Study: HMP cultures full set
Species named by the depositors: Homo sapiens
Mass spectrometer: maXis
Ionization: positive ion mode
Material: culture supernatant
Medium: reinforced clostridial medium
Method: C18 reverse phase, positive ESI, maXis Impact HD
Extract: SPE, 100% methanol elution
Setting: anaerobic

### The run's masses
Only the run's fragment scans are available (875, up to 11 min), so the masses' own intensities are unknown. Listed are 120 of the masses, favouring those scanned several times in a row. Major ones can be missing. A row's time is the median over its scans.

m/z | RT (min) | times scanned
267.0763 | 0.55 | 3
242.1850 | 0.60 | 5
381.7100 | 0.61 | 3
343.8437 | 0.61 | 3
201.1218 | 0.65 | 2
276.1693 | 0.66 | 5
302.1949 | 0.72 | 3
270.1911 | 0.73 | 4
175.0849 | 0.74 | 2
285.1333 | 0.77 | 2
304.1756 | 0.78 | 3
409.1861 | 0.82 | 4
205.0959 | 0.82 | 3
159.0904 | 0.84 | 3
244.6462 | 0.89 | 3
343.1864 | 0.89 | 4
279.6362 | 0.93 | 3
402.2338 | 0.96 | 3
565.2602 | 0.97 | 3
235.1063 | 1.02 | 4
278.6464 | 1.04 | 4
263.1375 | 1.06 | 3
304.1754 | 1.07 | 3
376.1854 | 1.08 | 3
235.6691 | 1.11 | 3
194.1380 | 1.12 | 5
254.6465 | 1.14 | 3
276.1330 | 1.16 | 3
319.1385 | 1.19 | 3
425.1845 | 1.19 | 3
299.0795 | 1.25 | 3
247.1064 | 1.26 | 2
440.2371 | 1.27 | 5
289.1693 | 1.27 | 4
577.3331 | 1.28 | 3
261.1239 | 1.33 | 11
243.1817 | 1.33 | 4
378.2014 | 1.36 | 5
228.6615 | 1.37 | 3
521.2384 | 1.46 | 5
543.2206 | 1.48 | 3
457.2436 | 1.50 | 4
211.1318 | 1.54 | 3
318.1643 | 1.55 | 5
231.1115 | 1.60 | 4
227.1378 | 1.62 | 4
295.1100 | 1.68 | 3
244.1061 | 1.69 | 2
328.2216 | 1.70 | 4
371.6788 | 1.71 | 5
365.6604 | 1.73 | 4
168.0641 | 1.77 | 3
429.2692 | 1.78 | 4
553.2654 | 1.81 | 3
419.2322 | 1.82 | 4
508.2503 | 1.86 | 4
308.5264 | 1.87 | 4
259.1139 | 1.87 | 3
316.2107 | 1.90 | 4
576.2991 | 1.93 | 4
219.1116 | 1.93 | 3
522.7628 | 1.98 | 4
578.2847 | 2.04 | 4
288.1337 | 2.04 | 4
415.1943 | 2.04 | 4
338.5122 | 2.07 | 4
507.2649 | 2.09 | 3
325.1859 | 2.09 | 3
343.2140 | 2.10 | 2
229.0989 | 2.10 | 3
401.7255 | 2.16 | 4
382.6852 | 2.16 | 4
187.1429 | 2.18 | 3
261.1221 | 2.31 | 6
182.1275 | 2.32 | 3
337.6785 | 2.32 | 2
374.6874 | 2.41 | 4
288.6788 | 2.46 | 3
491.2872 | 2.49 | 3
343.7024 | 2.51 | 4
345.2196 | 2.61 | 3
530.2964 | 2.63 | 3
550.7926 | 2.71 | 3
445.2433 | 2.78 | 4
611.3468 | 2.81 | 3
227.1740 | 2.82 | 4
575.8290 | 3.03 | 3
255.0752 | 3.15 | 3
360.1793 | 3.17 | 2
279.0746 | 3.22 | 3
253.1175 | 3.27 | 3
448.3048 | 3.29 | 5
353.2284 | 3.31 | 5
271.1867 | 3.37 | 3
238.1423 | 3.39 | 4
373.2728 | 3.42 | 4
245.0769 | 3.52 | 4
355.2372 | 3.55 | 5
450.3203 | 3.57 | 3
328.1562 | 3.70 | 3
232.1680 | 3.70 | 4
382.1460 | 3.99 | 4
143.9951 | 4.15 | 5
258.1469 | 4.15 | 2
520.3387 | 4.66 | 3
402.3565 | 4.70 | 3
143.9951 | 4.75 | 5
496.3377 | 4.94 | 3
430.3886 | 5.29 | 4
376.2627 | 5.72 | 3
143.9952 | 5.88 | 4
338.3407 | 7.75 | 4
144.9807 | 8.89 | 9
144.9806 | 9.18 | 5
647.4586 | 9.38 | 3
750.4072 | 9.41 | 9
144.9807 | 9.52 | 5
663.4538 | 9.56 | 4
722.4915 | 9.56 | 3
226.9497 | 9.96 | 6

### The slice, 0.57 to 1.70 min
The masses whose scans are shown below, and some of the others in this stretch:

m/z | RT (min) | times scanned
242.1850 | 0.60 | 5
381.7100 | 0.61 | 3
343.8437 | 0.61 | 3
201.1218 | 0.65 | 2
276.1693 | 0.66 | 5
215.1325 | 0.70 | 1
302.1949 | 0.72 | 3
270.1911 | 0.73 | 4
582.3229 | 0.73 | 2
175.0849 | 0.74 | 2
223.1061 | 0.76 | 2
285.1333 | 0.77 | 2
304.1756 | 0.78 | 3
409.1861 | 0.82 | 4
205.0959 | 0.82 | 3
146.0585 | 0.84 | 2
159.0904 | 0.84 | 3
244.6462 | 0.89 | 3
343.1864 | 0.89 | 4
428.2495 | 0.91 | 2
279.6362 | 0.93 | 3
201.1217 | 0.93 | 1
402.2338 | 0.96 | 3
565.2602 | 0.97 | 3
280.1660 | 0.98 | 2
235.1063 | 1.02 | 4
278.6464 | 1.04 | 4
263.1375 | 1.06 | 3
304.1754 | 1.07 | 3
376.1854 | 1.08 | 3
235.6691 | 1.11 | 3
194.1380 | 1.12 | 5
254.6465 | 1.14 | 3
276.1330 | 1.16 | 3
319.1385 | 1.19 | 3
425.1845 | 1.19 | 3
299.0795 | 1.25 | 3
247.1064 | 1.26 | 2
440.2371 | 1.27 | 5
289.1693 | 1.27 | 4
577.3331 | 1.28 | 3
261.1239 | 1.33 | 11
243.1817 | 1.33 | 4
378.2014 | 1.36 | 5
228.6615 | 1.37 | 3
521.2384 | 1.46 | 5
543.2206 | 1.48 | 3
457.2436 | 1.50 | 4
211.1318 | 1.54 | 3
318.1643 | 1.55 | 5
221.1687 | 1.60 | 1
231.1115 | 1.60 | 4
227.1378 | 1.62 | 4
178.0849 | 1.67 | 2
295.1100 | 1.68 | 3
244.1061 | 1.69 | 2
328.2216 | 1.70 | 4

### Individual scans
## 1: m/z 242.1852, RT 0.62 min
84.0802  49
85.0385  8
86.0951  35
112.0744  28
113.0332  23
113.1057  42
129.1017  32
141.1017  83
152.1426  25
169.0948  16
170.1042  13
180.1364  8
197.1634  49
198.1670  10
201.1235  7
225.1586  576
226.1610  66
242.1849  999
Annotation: C12H24N3O2+; most likely C12H23N3O2 as [M+H]+. No structure assigned.
Possible structures for C12H23N3O2 [M+H]+ (probability):
- 3-(4-aminobutyl)-6-(2-methylpropyl)piperazine-2,5-dione, CC(C)CC1NC(=O)C(CCCCN)NC1=O, p=40%
- 3-(4-aminobutyl)-6-[(2S)-butan-2-yl]piperazine-2,5-dione, CCC(C)C1NC(=O)C(CCCCN)NC1=O (in silico), p=10%
- not listed, p=50%
Fragment ions:
- 84.0802 C5H10N+
- 86.0951 C5H12N+
- 112.0744 C6H10NO+
- 129.1017 C6H13N2O+
- 141.1017 C7H13N2O+
- 152.1426 C10H18N+ (loss of C2H6N2O2)
- 197.1634 C11H21N2O+ (loss of CH3NO)
- 225.1586 C12H21N2O2+ (loss of NH3)
- 242.1849 precursor

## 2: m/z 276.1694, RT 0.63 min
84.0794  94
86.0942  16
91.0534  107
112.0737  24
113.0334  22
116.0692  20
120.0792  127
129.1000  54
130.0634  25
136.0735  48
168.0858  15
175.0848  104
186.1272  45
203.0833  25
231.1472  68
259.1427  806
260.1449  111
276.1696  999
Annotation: The ion is C15H22N3O2+. Likely class: Carboxylic acids and derivatives.
Possible structures for C15H21N3O2 [M+H]+ (probability):
- 3-(4-aminobutyl)-6-benzylpiperazine-2,5-dione, NCCCCC1NC(=O)C(Cc2ccccc2)NC1=O, p=41%
- not listed, p=59%
Fragment ions:
- 84.0794 C5H10N+
- 91.0534 C7H7+
- 175.0848 C10H11N2O+
- 186.1272 C13H16N+ (loss of C2H6N2O2)
- 231.1472 C14H19N2O+ (loss of CH3NO)
- 259.1427 C15H19N2O2+ (loss of NH3)
- 276.1696 precursor

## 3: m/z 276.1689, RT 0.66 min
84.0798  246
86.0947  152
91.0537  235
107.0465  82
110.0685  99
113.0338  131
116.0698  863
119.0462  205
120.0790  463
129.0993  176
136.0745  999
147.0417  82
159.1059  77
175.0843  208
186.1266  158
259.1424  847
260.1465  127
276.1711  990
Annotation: The ion is C15H22N3O2+.
Possible structures for C15H21N3O2 [M+H]+ (probability):
- 3-(4-aminobutyl)-6-benzylpiperazine-2,5-dione, NCCCCC1NC(=O)C(Cc2ccccc2)NC1=O, p=22%
- CC(C)C1(C)N=C(C(N)Cc2ccc(O)cc2)NC1=O, p=6%
- not listed, p=72%
Fragment ions:
- 84.0798 C5H10N+
- 91.0537 C7H7+
- 113.0338 C4H5N2O2+
- 116.0698 C5H10NO2+
- 119.0462 C6H5N3+•
- 136.0745 C8H10NO+
- 186.1266 C13H16N+ (loss of C2H6N2O2)
- 259.1424 C15H19N2O2+ (loss of NH3)
- 276.1711 precursor

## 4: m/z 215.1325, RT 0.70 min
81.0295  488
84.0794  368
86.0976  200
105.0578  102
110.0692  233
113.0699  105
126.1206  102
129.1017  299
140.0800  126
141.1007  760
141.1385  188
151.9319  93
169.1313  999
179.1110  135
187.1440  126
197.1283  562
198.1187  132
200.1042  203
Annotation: Precursor loses 2 H2O to 179.1110. Small ions: 141.1385 C8H17N2+, 84.0794 C5H10N+.

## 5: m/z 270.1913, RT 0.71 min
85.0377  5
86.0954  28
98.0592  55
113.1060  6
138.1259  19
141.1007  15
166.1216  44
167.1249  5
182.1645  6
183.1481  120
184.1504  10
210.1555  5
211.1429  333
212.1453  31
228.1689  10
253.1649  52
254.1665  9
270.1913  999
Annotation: C12H24N5O2+; most likely C12H23N5O2 as [M+H]+. No structure assigned. Likely class: Carboxylic acids and derivatives.
Possible structures for C12H23N5O2 [M+H]+ (probability):
- cyclo(L-Leu-Arg), CC(C)CC1NC(=O)C(CCCNC(=N)N)NC1=O, p=44%
- CCC(C)C1NC(=O)C(CCCNC(=N)N)NC1=O (in silico), p=7%
- not listed, p=49%
Fragment ions:
- 86.0954 C5H12N+
- 98.0592 C5H8NO+
- 166.1216 C10H16NO+
- 183.1481 C10H19N2O+ (loss of C2H5N3O)
- 211.1429 C11H19N2O2+ (loss of CH5N3)
- 253.1649 C12H21N4O2+ (loss of NH3)
- 270.1913 precursor

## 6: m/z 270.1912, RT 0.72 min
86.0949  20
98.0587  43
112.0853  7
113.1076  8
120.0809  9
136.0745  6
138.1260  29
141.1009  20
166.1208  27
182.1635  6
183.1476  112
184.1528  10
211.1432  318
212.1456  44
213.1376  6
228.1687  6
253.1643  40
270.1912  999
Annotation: C12H24N5O2+; most likely C12H23N5O2 as [M+H]+. No structure assigned.
Possible structures for C12H23N5O2 [M+H]+ (probability):
- cyclo(L-Leu-Arg), CC(C)CC1NC(=O)C(CCCNC(=N)N)NC1=O, p=44%
- CCC(C)C1NC(=O)C(CCCNC(=N)N)NC1=O (in silico), p=7%
- not listed, p=49%
Fragment ions:
- 141.1009 C7H13N2O+
- 211.1432 C11H19N2O2+ (loss of CH5N3)
- 253.1643 C12H21N4O2+ (loss of NH3)
- 270.1912 precursor

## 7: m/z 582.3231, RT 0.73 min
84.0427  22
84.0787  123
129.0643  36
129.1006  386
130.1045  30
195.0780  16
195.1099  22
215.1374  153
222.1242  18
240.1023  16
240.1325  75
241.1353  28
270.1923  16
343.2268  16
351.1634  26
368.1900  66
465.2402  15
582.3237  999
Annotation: C26H44N7O8+; most likely C26H43N7O8 as [M+H]+. No structure assigned.
Fragment ions:
- 215.1374 C10H19N2O3+
- 240.1023 C15H14NO2+
- 240.1325 C11H18N3O3+
- 270.1923 C12H24N5O2+
- 582.3237 precursor

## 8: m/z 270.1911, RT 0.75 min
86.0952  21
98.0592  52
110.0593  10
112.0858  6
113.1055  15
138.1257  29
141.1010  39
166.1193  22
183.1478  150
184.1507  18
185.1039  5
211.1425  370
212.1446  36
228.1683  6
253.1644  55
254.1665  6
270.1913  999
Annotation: C12H24N5O2+; most likely C12H23N5O2 as [M+H]+. No structure assigned.
Possible structures for C12H23N5O2 [M+H]+ (probability):
- cyclo(L-Leu-Arg), CC(C)CC1NC(=O)C(CCCNC(=N)N)NC1=O, p=44%
- CCC(C)C1NC(=O)C(CCCNC(=N)N)NC1=O (in silico), p=7%
- not listed, p=49%
Fragment ions:
- 86.0952 C5H12N+
- 98.0592 C5H8NO+
- 141.1010 C7H13N2O+
- 183.1478 C10H19N2O+ (loss of C2H5N3O)
- 211.1425 C11H19N2O2+ (loss of CH5N3)
- 253.1644 C12H21N4O2+ (loss of NH3)
- 270.1913 precursor

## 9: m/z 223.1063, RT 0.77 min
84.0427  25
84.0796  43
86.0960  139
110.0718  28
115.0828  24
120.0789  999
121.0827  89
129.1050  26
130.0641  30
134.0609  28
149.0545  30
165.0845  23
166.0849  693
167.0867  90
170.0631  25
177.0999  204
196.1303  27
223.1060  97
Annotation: [M+H]+ of C11H14N2O3: Glycyl-phenylalanine, NCC(=O)NC(Cc1ccccc1)C(=O)O, or an isomer much like it.
Fragment ions:
- 84.0796 C5H10N+
- 86.0960 C5H12N+
- 166.0849 C9H12NO2+ (loss of C2H3NO)
- 223.1060 precursor

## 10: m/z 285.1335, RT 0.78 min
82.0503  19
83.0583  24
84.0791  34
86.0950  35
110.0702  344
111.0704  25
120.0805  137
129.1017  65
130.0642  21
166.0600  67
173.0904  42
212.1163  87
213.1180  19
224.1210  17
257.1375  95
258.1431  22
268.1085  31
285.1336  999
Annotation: The ion is C15H17N4O2+.
Possible structures (probability):
- CYCLO(-HIS-PHE), O=C1NC(Cc2cnc[nH]2)C(=O)NC1Cc1ccccc1 as [M+H]+, p=49%
- Phe-his, NC(Cc1ccccc1)C(=O)NC(Cc1cnc[nH]1)C(=O)O as [M+H-H2O]+, p=14%
- not listed, p=37%
Fragment ions:
- 86.0950 C5H12N+
- 110.0702 C5H8N3+
- 130.0642 C9H8N+
- 166.0600 C7H8N3O2+
- 212.1163 C13H14N3+ (loss of C2H3NO2)
- 257.1375 C14H17N4O+ (loss of CO)
- 268.1085 C15H14N3O2+ (loss of NH3)
- 285.1336 precursor

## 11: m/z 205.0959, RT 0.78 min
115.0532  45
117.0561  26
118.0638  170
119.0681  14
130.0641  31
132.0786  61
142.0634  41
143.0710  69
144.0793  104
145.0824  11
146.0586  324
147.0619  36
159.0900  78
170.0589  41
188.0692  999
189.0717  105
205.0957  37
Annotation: Tryptophan, C11H12N2O2, [M+H]+, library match (level 2). SMILES NC(Cc1c[nH]c2ccccc12)C(=O)O Alternative with the same formula: O=C(O)CNCc1c[nH]c2ccccc12.
Fragment ions:
- 115.0532 C9H7+ (loss of C2H6N2O2)
- 118.0638 C8H8N+ (loss of C3H5NO2)
- 130.0641 C9H8N+ (loss of C2H5NO2)
- 144.0793 C10H10N+ (loss of CH3NO2)
- 146.0586 C9H8NO+ (loss of C2H5NO)
- 159.0900 C10H11N2+ (loss of CH2O2)
- 170.0589 C11H8NO+ (loss of H2O + NH3)
- 188.0692 C11H10NO2+ (loss of NH3)
- 205.0957 precursor

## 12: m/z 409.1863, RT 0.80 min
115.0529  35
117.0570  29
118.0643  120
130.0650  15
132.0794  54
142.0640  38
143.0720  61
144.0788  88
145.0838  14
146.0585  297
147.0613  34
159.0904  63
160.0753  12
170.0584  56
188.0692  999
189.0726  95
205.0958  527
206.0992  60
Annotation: Elutes with scan 11, and the two masses fit one molecule, C11H12N2O2, as [M+H]+ there and [2M+H]+ here. That would make the ion C22H25N4O4+.
Fragment ions:
- 118.0643 C8H8N+
- 132.0794 C9H10N+
- 159.0904 C10H11N2+
- 188.0692 C11H10NO2+
- 205.0958 C11H13N2O2+

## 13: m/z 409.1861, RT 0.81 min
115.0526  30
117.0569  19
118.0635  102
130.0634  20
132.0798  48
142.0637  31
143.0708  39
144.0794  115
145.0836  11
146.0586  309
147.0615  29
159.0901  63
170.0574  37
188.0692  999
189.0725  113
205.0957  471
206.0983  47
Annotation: Comes out with scan 11, and the two masses fit one molecule, C11H12N2O2, as [M+H]+ there and [2M+H]+ here. So this ion is probably C22H25N4O4+.
Fragment ions:
- 132.0798 C9H10N+
- 144.0794 C10H10N+
- 159.0901 C10H11N2+
- 188.0692 C11H10NO2+
- 205.0957 C11H13N2O2+

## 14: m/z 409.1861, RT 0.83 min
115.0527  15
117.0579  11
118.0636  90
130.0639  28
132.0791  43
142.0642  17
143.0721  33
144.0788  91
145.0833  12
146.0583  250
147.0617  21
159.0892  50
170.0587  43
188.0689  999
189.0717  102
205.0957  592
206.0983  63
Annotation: Comes out with scan 11, and together they fit one molecule, C11H12N2O2, as [M+H]+ there and [2M+H]+ here. The ion is then C22H25N4O4+.
Fragment ions:
- 118.0636 C8H8N+
- 146.0583 C7H6N4+•
- 170.0587 C11H8NO+
- 205.0957 C11H13N2O2+

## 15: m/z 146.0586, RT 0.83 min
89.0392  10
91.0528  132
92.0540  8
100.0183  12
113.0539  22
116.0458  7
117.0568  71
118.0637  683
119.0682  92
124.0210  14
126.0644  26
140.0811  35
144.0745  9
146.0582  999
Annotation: The ion is C9H8NO+.
Fragment ions:
- 91.0528 C7H7+ (loss of C2HNO)
- 117.0568 C8H7N+•
- 118.0637 C8H8N+ (loss of CO)
- 146.0582 precursor

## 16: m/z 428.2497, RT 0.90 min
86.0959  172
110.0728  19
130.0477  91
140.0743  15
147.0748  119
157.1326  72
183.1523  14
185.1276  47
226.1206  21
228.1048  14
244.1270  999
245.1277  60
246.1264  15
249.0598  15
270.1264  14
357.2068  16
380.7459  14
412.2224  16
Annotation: C19H34N5O6+; most likely C19H33N5O6 as [M+H]+. No structure assigned.
Possible structures for C19H33N5O6 [M+H]+ (probability):
- CCC(C)C(NC(=O)C(C)N)C(=O)N1CCCC1C(=O)NC(CCC(N)=O)C(=O)O (in silico), p=14%
- CC(C)CC(NC(=O)C(C)N)C(=O)N1CCCC1C(=O)NC(CCC(N)=O)C(=O)O (in silico), p=9%
- not listed, p=77%
Fragment ions:
- 86.0959 C5H12N+
- 157.1326 C8H17N2O+
- 185.1276 C9H17N2O2+
- 244.1270 C10H18N3O4+

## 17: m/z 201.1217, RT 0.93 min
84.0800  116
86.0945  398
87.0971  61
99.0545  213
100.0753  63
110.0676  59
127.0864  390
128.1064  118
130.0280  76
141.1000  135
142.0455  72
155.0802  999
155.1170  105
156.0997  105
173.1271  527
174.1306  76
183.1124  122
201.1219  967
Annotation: C9H17N2O3+; most likely C9H16N2O3 as [M+H]+. No structure assigned.
Possible structures for C9H16N2O3 [M+H]+ (probability):
- CC(C)CC1N=C(O)C(CO)N=C1O, p=32%
- Cyclo-(Ile-Ser), CCC(C)C1NC(=O)C(CO)NC1=O, p=15%
- 1,3-diethyl-6-(hydroxymethyl)piperazine-2,5-dione, CCC1NC(=O)C(CO)N(CC)C1=O, p=6%
- not listed, p=47%
Fragment ions:
- 84.0800 C5H10N+
- 99.0545 C4H7N2O+
- 100.0753 C5H10NO+
- 127.0864 C6H11N2O+ (loss of C3H6O2)
- 128.1064 C7H14NO+ (loss of C2H3NO2)
- 155.0802 C7H11N2O2+ (loss of C2H6O)
- 155.1170 C8H15N2O+ (loss of CH2O2)
- 173.1271 C8H17N2O2+ (loss of CO)
- 183.1124 C9H15N2O2+ (loss of H2O)
- 201.1219 precursor

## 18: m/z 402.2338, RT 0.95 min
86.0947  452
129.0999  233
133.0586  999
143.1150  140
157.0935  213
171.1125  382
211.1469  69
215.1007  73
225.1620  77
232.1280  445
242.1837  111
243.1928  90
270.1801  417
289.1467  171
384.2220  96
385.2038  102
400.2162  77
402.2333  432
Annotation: C17H32N5O6+; most likely C17H31N5O6 as [M+H]+. No structure assigned.
Possible structures for C17H31N5O6 [M+H]+ (probability):
- CCC(C)C(N)C(=O)NCC(=O)NC(C(=O)NC(CC(N)=O)C(=O)O)C(C)C (in silico), p=7%
- CC(C)CC(N)C(=O)NCC(=O)NC(C(=O)NC(CC(N)=O)C(=O)O)C(C)C (in silico), p=5%
- not listed, p=88%
Fragment ions:
- 171.1125 C8H15N2O2+
- 232.1280 C9H18N3O4+
- 242.1837 C12H24N3O2+
- 270.1801 C13H24N3O3+
- 384.2220 C17H30N5O5+ (loss of H2O)
- 402.2333 precursor

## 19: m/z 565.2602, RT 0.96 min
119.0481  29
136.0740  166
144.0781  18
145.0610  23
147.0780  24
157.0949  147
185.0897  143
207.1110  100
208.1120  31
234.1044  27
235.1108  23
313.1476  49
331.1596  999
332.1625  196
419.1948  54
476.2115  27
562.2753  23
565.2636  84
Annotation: C25H37N6O9+; most likely C25H36N6O9 as [M+H]+. No structure assigned. Likely class: Polypeptides.
Possible structures for C25H36N6O9 [M+H]+ (probability):
- CC(N)C(=O)NC(Cc1ccc(O)cc1)C(=O)N1CCCC1C(=O)NC(CO)C(=O)NCC(=O)NC(C)C(=O)O (in silico), p=10%
- CC(NC(=O)CNC(=O)C(CO)NC(=O)C1CCCN1C(=O)C(C)NC(=O)C(N)Cc1ccc(O)cc1)C(=O)O (in silico), p=3%
- not listed, p=87%
Fragment ions:
- 136.0740 C6H8N4+•
- 185.0897 C6H11N5O2+•
- 331.1596 C13H23N4O6+
- 565.2636 precursor

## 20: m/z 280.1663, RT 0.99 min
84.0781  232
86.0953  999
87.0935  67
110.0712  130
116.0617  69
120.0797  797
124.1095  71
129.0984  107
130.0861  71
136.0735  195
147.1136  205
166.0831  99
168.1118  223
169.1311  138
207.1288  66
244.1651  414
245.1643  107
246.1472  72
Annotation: The ion is C14H22N3O3+. Likely class: Carboxylic acids and derivatives.
Fragment ions:
- 86.0953 C5H12N+
- 110.0712 C5H8N3+
- 130.0861 C6H12NO2+
- 147.1136 C6H15N2O2+
- 168.1118 C8H14N3O+

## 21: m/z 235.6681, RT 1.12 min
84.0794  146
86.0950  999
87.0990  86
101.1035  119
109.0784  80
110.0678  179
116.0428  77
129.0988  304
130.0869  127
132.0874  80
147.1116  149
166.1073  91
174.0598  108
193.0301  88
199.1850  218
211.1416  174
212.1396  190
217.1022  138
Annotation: No confident match or formula.

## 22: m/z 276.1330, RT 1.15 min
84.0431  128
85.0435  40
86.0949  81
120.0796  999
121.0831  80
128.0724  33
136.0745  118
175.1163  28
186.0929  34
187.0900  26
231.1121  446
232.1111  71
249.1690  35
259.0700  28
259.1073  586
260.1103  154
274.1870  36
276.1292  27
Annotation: The ion is C14H18N3O3+. Likely class: Carboxylic acids and derivatives.
Fragment ions:
- 84.0431 C4H6NO+
- 86.0949 C5H12N+
- 136.0745 C8H10NO+
- 231.1121 C13H15N2O2+ (loss of CH3NO)
- 259.1073 C14H15N2O3+ (loss of NH3)

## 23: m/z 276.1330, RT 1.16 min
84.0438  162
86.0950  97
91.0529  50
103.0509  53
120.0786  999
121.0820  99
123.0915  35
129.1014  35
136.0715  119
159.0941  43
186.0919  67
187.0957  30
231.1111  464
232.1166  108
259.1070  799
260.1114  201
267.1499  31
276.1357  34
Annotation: The ion is C14H18N3O3+.
Fragment ions:
- 84.0438 C4H6NO+
- 86.0950 C5H12N+
- 91.0529 C7H7+
- 103.0509 C3H7N2O2+
- 136.0715 C3H10N3O3+
- 186.0919 C12H12NO+ (loss of C2H6N2O2)
- 231.1111 C13H15N2O2+ (loss of CH3NO)
- 259.1070 C14H15N2O3+ (loss of NH3)
- 276.1357 precursor

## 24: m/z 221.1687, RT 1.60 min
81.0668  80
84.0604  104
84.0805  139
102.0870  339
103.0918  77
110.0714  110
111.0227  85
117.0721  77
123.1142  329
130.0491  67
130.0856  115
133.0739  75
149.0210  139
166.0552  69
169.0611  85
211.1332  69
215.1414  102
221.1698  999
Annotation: No confident match or formula.

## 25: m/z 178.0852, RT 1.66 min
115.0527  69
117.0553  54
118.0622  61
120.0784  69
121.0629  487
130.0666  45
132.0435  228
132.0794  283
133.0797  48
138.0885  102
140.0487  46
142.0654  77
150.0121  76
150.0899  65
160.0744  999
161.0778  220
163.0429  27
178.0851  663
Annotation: Best ion formula, uncertain: C10H12NO2+. The call may need more than this one scan.
Fragment ions:
- 115.0527 C9H7+ (loss of CH5NO2)
- 132.0435 C8H6NO+ (loss of C2H6O)
- 132.0794 C9H10N+ (loss of CH2O2)
- 142.0654 C10H8N+ (loss of 2 H2O)
- 150.0899 C9H12NO+ (loss of CO)
- 160.0744 C10H10NO+ (loss of H2O)
- 178.0851 precursor

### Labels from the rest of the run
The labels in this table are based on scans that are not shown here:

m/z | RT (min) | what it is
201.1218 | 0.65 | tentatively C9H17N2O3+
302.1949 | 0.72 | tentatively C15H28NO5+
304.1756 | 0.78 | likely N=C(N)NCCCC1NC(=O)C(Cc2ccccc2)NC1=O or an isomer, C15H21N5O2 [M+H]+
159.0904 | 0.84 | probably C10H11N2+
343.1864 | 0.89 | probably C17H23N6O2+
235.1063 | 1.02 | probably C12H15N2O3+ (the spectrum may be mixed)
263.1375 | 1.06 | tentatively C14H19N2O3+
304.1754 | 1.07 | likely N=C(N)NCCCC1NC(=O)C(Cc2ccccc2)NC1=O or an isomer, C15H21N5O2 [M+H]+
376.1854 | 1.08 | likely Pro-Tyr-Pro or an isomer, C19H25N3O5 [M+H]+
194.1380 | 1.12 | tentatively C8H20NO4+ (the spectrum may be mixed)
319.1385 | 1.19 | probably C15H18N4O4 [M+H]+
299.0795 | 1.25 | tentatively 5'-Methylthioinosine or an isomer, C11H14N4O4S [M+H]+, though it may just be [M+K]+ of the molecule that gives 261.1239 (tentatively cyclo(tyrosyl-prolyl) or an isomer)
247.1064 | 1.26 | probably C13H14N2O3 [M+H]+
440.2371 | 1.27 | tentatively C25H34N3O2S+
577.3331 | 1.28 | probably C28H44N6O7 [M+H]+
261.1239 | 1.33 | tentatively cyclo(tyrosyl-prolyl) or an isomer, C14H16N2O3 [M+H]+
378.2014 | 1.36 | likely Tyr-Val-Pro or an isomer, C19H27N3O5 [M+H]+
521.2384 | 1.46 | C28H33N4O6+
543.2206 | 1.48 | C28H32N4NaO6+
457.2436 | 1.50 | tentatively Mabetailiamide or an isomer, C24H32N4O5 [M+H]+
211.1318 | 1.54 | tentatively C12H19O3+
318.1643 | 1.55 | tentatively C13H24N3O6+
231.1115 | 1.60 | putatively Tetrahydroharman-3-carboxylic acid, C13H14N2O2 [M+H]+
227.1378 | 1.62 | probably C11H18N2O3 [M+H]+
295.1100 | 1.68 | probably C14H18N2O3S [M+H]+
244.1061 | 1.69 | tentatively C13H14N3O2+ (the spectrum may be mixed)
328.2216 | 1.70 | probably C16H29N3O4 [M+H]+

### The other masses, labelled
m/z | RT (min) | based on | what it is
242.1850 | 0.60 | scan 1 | probably C12H23N3O2 [M+H]+
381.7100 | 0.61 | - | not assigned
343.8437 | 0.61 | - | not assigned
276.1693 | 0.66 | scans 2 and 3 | C15H22N3O2+
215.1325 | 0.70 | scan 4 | not assigned
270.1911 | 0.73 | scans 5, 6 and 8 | probably C12H23N5O2 [M+H]+
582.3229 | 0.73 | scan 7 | probably C26H43N7O8 [M+H]+
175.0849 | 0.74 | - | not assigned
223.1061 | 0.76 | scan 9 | Glycyl-phenylalanine or an isomer, C11H14N2O3 [M+H]+
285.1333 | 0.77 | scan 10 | C15H17N4O2+
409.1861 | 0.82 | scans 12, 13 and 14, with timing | probably [2M+H]+ of the molecule that gives 205.0959 (putatively Tryptophan or an isomer)
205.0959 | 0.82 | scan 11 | putatively Tryptophan or an isomer, C11H12N2O2 [M+H]+
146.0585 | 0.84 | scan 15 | C9H8NO+
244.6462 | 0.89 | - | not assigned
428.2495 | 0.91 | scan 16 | probably C19H33N5O6 [M+H]+
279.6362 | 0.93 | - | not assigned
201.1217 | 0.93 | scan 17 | probably C9H16N2O3 [M+H]+
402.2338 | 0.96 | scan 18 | probably C17H31N5O6 [M+H]+
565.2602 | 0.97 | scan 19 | probably C25H36N6O9 [M+H]+
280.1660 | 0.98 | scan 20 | C14H22N3O3+
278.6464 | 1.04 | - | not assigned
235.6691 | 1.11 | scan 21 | not assigned
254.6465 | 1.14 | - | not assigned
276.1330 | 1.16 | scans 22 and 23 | C14H18N3O3+
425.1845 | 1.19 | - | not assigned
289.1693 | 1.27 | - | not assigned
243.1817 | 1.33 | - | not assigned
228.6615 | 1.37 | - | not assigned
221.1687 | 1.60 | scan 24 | not assigned
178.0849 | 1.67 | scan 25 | tentatively C10H12NO2+

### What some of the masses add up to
- At 0.82 min, 2 masses probably come from one molecule, putatively Tryptophan or an isomer (C11H12N2O2): 205.0959 [M+H]+ and 409.1861 [2M+H]+.